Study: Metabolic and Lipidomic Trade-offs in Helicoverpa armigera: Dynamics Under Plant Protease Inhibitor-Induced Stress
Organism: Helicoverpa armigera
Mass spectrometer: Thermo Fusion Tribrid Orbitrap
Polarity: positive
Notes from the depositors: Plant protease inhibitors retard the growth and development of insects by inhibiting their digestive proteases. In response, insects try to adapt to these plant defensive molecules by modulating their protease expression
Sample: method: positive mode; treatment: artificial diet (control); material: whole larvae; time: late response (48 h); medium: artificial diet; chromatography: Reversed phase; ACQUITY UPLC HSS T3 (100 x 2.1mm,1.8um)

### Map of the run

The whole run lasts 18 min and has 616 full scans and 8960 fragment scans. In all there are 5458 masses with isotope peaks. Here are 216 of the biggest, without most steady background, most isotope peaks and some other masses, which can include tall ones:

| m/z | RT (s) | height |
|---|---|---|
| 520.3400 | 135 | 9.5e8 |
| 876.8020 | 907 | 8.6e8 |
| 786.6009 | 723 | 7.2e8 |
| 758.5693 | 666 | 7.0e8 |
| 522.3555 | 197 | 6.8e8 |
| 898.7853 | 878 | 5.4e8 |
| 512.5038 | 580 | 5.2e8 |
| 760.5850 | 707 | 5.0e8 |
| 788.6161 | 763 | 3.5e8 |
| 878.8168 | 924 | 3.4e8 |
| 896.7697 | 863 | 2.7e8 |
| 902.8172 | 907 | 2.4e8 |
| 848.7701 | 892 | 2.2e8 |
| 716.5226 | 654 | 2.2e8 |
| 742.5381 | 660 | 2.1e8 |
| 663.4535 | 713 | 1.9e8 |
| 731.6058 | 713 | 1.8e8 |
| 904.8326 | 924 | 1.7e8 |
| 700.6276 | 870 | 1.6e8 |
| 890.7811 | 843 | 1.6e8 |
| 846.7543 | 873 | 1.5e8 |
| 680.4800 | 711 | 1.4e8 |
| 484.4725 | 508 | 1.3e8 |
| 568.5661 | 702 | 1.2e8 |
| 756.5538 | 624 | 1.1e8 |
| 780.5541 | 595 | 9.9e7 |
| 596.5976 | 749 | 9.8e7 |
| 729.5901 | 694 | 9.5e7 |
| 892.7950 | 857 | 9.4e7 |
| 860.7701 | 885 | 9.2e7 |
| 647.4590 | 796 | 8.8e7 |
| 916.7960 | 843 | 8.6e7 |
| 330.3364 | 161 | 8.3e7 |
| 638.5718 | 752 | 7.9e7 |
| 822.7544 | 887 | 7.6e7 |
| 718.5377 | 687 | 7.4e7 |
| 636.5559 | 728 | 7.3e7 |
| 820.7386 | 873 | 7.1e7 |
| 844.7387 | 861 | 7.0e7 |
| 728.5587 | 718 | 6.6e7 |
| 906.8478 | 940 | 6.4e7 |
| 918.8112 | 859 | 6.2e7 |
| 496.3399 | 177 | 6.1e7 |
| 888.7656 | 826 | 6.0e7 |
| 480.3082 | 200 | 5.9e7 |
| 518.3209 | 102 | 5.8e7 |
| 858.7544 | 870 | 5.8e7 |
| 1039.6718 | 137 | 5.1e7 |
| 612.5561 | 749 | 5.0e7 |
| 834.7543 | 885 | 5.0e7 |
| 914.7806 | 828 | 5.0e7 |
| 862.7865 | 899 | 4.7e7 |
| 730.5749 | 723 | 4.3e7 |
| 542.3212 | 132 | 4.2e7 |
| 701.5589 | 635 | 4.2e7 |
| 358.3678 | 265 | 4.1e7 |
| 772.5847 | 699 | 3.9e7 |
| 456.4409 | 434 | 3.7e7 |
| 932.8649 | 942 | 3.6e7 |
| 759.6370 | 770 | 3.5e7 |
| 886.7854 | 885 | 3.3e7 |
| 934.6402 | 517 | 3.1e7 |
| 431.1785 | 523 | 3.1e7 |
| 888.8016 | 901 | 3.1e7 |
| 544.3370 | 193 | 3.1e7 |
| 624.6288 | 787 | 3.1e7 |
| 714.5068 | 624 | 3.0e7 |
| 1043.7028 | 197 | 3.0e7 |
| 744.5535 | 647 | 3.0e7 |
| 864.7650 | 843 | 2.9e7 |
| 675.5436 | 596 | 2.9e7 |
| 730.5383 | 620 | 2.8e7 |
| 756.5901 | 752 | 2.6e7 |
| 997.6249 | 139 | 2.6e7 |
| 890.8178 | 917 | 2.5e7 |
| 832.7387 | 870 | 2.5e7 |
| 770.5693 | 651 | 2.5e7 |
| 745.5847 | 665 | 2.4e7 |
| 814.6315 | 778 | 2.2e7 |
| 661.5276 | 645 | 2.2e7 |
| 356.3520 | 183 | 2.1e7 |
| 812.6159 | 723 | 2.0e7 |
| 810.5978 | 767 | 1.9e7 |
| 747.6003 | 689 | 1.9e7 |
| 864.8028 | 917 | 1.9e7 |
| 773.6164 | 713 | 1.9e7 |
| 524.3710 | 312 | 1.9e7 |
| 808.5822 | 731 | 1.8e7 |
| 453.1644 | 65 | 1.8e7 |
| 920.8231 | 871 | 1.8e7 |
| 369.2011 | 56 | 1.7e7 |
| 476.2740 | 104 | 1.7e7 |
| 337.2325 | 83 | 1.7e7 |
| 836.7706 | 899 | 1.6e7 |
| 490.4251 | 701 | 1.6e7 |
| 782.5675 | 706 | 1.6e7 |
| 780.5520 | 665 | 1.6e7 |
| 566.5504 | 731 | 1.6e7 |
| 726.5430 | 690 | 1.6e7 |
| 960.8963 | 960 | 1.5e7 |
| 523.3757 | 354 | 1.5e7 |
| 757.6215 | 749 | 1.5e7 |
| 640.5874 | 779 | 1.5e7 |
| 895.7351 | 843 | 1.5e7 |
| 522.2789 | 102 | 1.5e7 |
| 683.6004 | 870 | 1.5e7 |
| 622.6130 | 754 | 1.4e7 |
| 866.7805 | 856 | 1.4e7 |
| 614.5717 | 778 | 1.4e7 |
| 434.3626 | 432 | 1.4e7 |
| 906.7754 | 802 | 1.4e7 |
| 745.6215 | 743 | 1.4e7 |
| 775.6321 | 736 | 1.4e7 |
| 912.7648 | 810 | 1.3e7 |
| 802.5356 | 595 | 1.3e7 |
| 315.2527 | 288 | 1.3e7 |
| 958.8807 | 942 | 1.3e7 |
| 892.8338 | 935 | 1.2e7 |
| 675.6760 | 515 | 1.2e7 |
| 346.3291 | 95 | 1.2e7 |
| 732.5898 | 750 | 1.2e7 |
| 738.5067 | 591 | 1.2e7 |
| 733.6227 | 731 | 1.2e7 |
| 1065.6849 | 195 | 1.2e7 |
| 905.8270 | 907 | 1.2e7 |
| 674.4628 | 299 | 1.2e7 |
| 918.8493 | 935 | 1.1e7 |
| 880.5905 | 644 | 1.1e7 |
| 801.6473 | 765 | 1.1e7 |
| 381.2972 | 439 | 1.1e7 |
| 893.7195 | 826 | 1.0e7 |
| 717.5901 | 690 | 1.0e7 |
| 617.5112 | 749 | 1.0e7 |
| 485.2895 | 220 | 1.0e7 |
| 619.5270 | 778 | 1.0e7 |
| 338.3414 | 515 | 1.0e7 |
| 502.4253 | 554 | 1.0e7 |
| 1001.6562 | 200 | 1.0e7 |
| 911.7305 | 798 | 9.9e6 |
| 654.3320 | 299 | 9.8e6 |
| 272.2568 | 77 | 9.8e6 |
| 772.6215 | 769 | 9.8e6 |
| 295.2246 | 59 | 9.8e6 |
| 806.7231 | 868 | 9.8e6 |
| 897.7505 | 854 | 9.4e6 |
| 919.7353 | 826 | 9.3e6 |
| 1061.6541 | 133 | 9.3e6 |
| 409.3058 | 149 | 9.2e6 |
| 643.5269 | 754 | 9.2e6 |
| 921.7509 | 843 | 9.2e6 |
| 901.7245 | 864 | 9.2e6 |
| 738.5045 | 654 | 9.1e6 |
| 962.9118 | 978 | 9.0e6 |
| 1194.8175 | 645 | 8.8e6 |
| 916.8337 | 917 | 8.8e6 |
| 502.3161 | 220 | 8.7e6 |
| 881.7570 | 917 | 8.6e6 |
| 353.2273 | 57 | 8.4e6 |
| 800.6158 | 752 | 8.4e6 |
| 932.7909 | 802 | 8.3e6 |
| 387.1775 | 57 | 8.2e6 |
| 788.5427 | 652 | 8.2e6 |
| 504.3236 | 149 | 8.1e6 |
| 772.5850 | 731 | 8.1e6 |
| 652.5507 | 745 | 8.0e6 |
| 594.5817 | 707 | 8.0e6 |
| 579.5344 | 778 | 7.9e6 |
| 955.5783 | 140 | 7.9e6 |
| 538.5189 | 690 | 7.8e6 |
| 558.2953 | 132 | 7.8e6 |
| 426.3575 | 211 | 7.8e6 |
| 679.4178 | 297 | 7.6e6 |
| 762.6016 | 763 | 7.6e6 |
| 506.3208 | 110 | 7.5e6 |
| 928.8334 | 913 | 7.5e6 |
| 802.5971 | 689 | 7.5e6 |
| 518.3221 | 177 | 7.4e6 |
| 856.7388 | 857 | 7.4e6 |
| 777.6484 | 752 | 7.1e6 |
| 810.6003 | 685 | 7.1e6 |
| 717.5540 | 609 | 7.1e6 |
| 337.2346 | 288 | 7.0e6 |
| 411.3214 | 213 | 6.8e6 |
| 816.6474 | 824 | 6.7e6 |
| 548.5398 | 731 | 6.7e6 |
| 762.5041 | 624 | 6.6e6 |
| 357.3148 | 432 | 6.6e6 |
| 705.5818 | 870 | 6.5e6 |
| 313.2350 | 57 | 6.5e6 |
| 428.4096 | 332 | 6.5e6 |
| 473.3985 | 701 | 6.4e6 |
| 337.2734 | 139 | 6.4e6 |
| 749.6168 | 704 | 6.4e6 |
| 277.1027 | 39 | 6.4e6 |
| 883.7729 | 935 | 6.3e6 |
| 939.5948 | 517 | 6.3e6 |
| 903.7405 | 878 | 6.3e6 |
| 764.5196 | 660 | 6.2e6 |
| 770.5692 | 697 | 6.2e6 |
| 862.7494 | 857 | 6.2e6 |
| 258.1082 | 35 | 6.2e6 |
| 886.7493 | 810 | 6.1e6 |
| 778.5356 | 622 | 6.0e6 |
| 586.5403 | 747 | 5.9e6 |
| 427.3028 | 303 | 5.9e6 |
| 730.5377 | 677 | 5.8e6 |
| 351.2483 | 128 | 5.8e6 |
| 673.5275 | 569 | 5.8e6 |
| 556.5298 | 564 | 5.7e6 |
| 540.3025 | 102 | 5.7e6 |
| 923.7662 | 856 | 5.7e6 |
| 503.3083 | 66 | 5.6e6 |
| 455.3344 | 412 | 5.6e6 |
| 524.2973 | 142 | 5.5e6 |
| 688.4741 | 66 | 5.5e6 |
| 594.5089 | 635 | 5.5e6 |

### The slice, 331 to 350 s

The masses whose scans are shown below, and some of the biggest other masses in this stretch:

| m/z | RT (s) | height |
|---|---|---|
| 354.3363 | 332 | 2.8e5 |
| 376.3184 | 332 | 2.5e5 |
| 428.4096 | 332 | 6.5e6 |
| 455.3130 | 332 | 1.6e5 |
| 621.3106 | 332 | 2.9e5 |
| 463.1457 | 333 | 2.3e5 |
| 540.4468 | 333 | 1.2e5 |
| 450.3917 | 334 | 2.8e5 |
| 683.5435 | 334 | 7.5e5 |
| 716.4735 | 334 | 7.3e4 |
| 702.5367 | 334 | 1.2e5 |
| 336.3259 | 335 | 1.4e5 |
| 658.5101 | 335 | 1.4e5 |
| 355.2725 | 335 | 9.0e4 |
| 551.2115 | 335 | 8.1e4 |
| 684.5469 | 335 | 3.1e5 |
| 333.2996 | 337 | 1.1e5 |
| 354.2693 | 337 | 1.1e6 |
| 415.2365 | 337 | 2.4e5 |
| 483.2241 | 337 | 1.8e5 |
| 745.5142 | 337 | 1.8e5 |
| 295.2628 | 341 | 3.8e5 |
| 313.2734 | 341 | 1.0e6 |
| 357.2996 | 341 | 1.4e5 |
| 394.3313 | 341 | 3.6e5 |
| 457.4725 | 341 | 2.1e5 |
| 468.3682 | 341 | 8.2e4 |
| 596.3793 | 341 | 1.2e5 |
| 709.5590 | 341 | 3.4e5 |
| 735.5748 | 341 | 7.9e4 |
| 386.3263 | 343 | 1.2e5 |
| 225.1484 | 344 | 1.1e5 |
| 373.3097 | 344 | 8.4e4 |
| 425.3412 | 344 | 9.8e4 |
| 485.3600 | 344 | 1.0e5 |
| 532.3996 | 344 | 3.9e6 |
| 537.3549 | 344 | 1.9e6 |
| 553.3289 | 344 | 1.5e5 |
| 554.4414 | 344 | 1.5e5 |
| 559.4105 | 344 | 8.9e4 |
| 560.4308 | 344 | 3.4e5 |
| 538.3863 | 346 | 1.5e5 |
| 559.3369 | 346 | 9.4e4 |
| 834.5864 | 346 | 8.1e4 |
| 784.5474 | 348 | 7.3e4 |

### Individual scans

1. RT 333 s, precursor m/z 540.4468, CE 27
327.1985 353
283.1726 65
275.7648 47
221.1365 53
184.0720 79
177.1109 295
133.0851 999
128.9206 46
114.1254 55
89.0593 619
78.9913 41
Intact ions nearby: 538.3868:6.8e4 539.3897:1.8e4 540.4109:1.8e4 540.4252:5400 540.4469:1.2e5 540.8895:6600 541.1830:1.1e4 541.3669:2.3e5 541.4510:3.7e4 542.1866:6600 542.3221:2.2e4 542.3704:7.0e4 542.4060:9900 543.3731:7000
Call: Tentatively CCCCCCCCCCCCCCOCCOCCOCCOCCOCCOCCOCCO or a related isomer (C28H58O8, [M+NH4]+). Confidence 0.59. Class: Organooxygen compounds.
Peak formulas, by exact mass: 283.1726: C12H27O7+; 327.1985: C14H31O8+

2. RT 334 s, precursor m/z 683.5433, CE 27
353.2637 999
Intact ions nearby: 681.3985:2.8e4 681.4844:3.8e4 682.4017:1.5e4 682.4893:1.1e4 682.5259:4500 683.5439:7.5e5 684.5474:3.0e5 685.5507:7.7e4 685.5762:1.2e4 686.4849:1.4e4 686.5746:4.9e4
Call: Composition C38H76NaO8+; not identified further. This scan alone may not settle the call. Confidence 0.93.
Peak formulas, by exact mass: 353.2637: C19H38NaO4+

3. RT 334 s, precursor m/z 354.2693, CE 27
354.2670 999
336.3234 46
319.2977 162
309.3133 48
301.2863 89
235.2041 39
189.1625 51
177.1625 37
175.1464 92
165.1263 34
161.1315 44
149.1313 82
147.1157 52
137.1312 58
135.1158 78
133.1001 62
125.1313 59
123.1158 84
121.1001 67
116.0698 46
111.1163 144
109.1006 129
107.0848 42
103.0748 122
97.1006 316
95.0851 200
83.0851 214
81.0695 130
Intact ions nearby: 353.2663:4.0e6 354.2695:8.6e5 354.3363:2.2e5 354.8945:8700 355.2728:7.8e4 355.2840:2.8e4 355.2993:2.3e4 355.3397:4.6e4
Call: Tentative composition C19H38NaO4+. The selected precursor is its M+1 isotope peak. Confidence 0.59.

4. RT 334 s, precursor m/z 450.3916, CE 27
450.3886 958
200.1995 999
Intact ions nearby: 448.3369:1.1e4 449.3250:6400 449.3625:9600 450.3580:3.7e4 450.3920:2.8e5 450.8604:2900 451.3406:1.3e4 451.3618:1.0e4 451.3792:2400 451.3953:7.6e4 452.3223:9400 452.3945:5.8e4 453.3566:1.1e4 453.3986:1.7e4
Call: Tentative composition C26H53NNaO3+. This ion alone may not settle the call. Confidence 0.75.
Peak formulas, by exact mass: 200.1995: C12H26NO+; 450.3886: precursor

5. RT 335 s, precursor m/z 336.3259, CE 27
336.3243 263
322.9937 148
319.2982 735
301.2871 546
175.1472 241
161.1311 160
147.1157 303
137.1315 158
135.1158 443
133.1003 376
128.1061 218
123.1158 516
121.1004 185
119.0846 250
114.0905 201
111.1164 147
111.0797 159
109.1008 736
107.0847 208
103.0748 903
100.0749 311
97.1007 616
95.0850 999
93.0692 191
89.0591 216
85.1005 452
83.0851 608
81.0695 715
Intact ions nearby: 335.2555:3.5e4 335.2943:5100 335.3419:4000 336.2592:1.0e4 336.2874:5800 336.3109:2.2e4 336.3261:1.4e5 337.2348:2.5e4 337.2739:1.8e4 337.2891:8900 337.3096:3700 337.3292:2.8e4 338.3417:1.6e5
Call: C22H42NO+; most likely C22H41NO as [M+H]+. No structure assigned. Confidence 0.92.
Peak formulas, by exact mass: 81.0695: C6H9+; 83.0851: C6H11+; 85.1005: C6H13+; 93.0692: C7H9+; 95.0850: C7H11+; 97.1007: C7H13+; 100.0749: C5H10NO+; 107.0847: C8H11+; 109.1008: C8H13+; 111.0797: C7H11O+; 111.1164: C8H15+; 114.0905: C6H12NO+; 119.0846: C9H11+; 121.1004: C9H13+; 123.1158: C9H15+; 128.1061: C7H14NO+; 133.1003: C10H13+; 135.1158: C10H15+; 137.1315: C10H17+; 147.1157: C11H15+; 161.1311: C12H17+; 175.1472: C13H19+; 301.2871: C22H37+; 319.2982: C22H39O+; 336.3243: precursor

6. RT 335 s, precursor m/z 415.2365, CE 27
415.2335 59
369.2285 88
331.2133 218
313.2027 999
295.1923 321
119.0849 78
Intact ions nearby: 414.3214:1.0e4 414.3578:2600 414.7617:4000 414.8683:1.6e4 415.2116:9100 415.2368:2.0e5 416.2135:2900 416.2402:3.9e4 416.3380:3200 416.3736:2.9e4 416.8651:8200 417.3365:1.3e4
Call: By mass alone: 119.0849 C9H11+. Formula candidates: C18H41O6P2+, score 0.48; C19H35N4O4S+, score 0.12. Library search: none.

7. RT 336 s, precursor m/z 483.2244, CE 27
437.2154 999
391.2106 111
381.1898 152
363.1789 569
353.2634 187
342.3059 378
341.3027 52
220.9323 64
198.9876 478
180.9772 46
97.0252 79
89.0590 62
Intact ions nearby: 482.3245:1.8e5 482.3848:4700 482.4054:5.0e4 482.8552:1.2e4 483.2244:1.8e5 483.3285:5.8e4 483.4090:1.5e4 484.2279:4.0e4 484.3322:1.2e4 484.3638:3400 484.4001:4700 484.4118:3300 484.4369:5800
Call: Neutral losses: CH2O2 to 437.2154. By mass alone: 89.0590 C4H9O2+. Formula: undetermined. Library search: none.

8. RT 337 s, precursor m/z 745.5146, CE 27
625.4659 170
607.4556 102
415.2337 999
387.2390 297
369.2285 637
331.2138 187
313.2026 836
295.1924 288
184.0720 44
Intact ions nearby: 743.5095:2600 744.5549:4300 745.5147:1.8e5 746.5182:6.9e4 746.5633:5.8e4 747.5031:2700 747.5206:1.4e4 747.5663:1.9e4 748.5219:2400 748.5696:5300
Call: Formula candidates: C46H69N2O6+, score 0.17. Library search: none.

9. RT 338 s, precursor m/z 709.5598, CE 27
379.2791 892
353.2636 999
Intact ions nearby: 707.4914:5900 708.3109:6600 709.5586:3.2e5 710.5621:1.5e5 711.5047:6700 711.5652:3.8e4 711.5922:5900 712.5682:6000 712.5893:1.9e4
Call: Formula candidates: C40H78NaO8+, score 0.32. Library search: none.

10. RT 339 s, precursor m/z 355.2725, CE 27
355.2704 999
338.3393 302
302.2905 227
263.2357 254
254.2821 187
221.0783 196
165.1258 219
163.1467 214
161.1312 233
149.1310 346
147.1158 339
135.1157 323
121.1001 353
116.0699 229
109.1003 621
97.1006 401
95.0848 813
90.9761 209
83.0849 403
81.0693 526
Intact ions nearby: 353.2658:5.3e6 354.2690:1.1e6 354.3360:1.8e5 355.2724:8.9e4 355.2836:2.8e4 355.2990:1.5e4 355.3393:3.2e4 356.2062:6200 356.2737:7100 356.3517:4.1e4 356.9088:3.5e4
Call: By mass alone: 163.1467 C12H19+, 161.1312 C12H17+, 149.1310 C11H17+, 147.1158 C11H15+, 135.1157 C10H15+, 121.1001 C9H13+, 116.0699 C5H10NO2+, 109.1003 C8H13+, 97.1006 C7H13+, 95.0848 C7H11+, 83.0849 C6H11+, 81.0693 C6H9+. Formula candidates: C21H36N2NaO+, score 0.10. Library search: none.

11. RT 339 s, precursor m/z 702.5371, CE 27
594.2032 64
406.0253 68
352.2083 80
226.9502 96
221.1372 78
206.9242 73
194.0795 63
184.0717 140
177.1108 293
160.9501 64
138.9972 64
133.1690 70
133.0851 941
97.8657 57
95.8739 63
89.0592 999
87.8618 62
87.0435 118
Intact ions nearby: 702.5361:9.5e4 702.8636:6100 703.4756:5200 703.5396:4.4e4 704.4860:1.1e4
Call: Tentative composition C35H76NO12+. Confidence 0.58.
Possible structures for C35H72O12 [M+NH4]+ (probability): CCCCCCCCCCCCCOCCOCCOCCOCCOCCOCCOCCOCCOCCOCCOCCO (0.22); something else (0.78)
Peak formulas, by exact mass: 87.0435: C4H7O2+; 89.0592: C4H9O2+; 133.0851: C6H13O3+; 177.1108: C8H17O4+; 194.0795: C10H12NO3+; 221.1372: C10H21O5+; 352.2083: C19H30NO5+

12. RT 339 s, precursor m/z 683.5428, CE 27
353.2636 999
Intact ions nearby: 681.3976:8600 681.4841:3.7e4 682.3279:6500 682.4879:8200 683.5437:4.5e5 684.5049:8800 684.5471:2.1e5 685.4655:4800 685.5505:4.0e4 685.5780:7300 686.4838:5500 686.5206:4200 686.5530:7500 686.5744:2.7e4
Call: Composition C38H76NaO8+; not identified further. This scan alone may not settle the call. Confidence 0.93.
Peak formulas, by exact mass: 353.2636: C19H38NaO4+

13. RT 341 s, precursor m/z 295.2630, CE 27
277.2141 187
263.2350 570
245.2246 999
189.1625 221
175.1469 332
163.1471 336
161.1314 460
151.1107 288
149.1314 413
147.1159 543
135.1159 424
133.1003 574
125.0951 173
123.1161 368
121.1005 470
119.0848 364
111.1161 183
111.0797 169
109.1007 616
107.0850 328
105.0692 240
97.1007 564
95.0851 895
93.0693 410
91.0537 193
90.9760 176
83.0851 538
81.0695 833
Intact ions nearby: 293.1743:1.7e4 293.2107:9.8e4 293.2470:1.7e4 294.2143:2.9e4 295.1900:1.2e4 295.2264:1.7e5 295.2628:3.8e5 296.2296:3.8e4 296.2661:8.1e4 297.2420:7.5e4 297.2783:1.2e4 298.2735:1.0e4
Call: Likely the lipid FA 18:2 methyl ester (C19H34O2, [M+H]+). Confidence 0.79.
Peak formulas, by exact mass: 81.0695: C6H9+; 83.0851: C6H11+; 91.0537: C7H7+; 93.0693: C7H9+; 95.0851: C7H11+; 97.1007: C7H13+; 105.0692: C8H9+; 107.0850: C8H11+; 109.1007: C8H13+; 111.0797: C7H11O+; 111.1161: C8H15+; 119.0848: C9H11+; 121.1005: C9H13+; 123.1161: C9H15+; 125.0951: C8H13O+; 133.1003: C10H13+; 135.1159: C10H15+; 147.1159: C11H15+; 149.1314: C11H17+; 151.1107: C10H15O+; 161.1314: C12H17+; 163.1471: C12H19+; 245.2246: C18H29+; 263.2350: C18H31O+

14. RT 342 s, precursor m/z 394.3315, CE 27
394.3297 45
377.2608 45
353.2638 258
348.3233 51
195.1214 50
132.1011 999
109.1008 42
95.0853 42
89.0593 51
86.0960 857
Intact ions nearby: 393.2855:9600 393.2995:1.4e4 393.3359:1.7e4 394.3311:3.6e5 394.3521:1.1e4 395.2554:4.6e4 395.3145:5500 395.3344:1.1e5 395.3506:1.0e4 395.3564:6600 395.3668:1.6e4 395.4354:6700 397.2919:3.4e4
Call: A weak lead: FA 18:2 amide of leucine, C24H43NO3, [M+H]+. Confidence 0.63.
Peak formulas, by exact mass: 86.0960: C5H12N+; 95.0853: C7H11+; 109.1008: C8H13+; 132.1011: C6H14NO2+; 348.3233: C23H42NO+; 394.3297: precursor

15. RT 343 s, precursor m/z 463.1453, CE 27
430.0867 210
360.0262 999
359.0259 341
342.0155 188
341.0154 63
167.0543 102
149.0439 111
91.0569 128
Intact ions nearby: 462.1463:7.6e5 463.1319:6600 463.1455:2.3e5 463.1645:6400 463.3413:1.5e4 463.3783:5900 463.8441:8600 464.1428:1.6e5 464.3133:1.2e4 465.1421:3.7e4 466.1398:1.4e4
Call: Reads as siloxane background ion. Confidence 0.95.

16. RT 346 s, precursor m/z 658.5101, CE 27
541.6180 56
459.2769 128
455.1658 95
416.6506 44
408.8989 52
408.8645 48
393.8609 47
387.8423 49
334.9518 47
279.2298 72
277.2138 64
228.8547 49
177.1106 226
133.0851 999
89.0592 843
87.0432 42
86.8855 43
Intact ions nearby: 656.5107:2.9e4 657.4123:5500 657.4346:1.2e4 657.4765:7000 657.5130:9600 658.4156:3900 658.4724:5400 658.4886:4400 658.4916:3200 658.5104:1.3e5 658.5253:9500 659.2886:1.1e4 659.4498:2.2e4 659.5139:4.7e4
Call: C33H72NO11+; most likely C33H68O11 as [M+NH4]+. No structure assigned. Confidence 0.76.
Possible structures for C33H68O11 [M+NH4]+ (probability): C13-Alcohol-10-ethoxylate, CCCCCCCCCCCCCOCCOCCOCCOCCOCCOCCOCCOCCOCCOCCO (0.23); CCCCCCCCCCCC(C)OCCOCCOCCOCCOCCOCCOCCOCCOCCOCCO (0.20); CC(C)CCCCCCCCCCOCCOCCOCCOCCOCCOCCOCCOCCOCCOCCO (0.05); something else (0.52)
Peak formulas, by exact mass: 87.0432: C4H7O2+; 89.0592: C4H9O2+; 133.0851: C6H13O3+; 177.1106: C8H17O4+; 277.2138: C18H29O2+; 279.2298: C18H31O2+; 459.2769: C20H43O11+

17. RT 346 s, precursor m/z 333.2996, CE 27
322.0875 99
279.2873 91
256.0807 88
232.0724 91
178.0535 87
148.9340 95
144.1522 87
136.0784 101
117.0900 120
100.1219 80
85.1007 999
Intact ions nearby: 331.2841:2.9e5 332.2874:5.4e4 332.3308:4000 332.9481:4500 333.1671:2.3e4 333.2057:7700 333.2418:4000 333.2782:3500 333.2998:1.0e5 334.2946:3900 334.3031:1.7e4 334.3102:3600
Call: Tentative composition C19H41O4+. Confidence 0.52.
Possible structures for C19H40O4 [M+H]+ (probability): 2-[2-[2-(2-propylheptoxy)propoxy]propoxy]propan-1-ol, CCCCCC(CCC)COC(C)COC(C)COC(C)CO (0.11); something else (0.89)
Peak formulas, by exact mass: 85.1007: C6H13+; 117.0900: C6H13O2+

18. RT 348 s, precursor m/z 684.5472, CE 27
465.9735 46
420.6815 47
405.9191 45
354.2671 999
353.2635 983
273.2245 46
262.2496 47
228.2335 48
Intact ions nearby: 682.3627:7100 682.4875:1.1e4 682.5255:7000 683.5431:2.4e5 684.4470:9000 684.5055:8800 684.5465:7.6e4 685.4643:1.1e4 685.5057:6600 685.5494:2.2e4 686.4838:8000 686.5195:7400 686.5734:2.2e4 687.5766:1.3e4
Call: Tentative composition C38H76NaO8+. The selected precursor is its M+1 isotope peak.

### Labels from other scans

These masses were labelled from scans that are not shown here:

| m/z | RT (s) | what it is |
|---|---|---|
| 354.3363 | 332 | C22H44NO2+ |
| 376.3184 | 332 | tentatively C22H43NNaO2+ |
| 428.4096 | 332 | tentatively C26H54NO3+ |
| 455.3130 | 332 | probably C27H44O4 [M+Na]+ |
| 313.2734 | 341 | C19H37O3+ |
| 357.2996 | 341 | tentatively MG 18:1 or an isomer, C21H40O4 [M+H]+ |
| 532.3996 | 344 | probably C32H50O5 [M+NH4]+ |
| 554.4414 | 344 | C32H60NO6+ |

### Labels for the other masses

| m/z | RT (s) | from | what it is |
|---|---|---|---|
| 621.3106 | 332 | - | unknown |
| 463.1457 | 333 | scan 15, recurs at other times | probably a siloxane background ion (perhaps background, or a peak's tail) |
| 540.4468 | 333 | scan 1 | tentatively CCCCCCCCCCCCCCOCCOCCOCCOCCOCCOCCOCCO or an isomer, C28H58O8 [M+NH4]+, usually a lab contaminant |
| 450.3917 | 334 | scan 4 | tentatively C26H53NNaO3+ |
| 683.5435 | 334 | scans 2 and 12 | probably C38H76NaO8+ |
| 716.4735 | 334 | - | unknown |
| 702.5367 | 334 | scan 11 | tentatively C35H76NO12+ |
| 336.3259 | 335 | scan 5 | probably C22H41NO [M+H]+ |
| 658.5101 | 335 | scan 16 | probably C33H68O11 [M+NH4]+ |
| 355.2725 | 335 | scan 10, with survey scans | probably an isotope peak of 353.2661 |
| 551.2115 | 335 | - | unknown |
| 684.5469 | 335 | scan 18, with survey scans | probably an isotope peak of 683.5435 |
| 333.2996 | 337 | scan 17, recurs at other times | tentatively C19H41O4+ (perhaps background, or a peak's tail) |
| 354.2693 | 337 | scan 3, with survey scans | probably an isotope peak of 353.2661 |
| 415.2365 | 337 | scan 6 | unknown |
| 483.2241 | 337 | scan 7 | unknown |
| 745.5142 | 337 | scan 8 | unknown |
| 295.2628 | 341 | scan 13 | likely FA 18:2 methyl ester, C19H34O2 [M+H]+ |
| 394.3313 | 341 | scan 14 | tentatively FA 18:2 amide of leucine, C24H43NO3 [M+H]+ |
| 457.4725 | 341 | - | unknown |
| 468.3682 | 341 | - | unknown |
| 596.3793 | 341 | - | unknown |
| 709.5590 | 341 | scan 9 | unknown |
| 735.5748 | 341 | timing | probably [2M+Na]+ of the molecule that gives 357.2996 (tentatively MG 18:1 or an isomer) |
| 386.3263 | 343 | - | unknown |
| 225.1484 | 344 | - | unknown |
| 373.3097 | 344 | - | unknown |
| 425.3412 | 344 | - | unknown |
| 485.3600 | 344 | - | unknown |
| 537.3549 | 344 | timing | probably [M+Na]+ of the molecule that gives 532.3996 (C32H50O5) |
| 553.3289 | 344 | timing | probably [M+K]+ of the molecule that gives 532.3996 (C32H50O5) |
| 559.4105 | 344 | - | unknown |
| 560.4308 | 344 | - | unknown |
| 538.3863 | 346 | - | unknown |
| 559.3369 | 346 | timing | probably [M+2Na-H]+ of the molecule that gives 532.3996 (C32H50O5) |
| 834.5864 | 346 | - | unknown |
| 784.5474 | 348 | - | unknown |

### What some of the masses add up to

- At 341 s, 2 masses probably come from one molecule, tentatively MG 18:1 or an isomer (C21H40O4): 357.2996 [M+H]+ and 735.5748 [2M+Na]+.
- At 344 s, 4 masses probably come from one molecule, C32H50O5: 532.3996 [M+NH4]+, 537.3549 [M+Na]+, 553.3289 [M+K]+ and 559.3369 [M+2Na-H]+.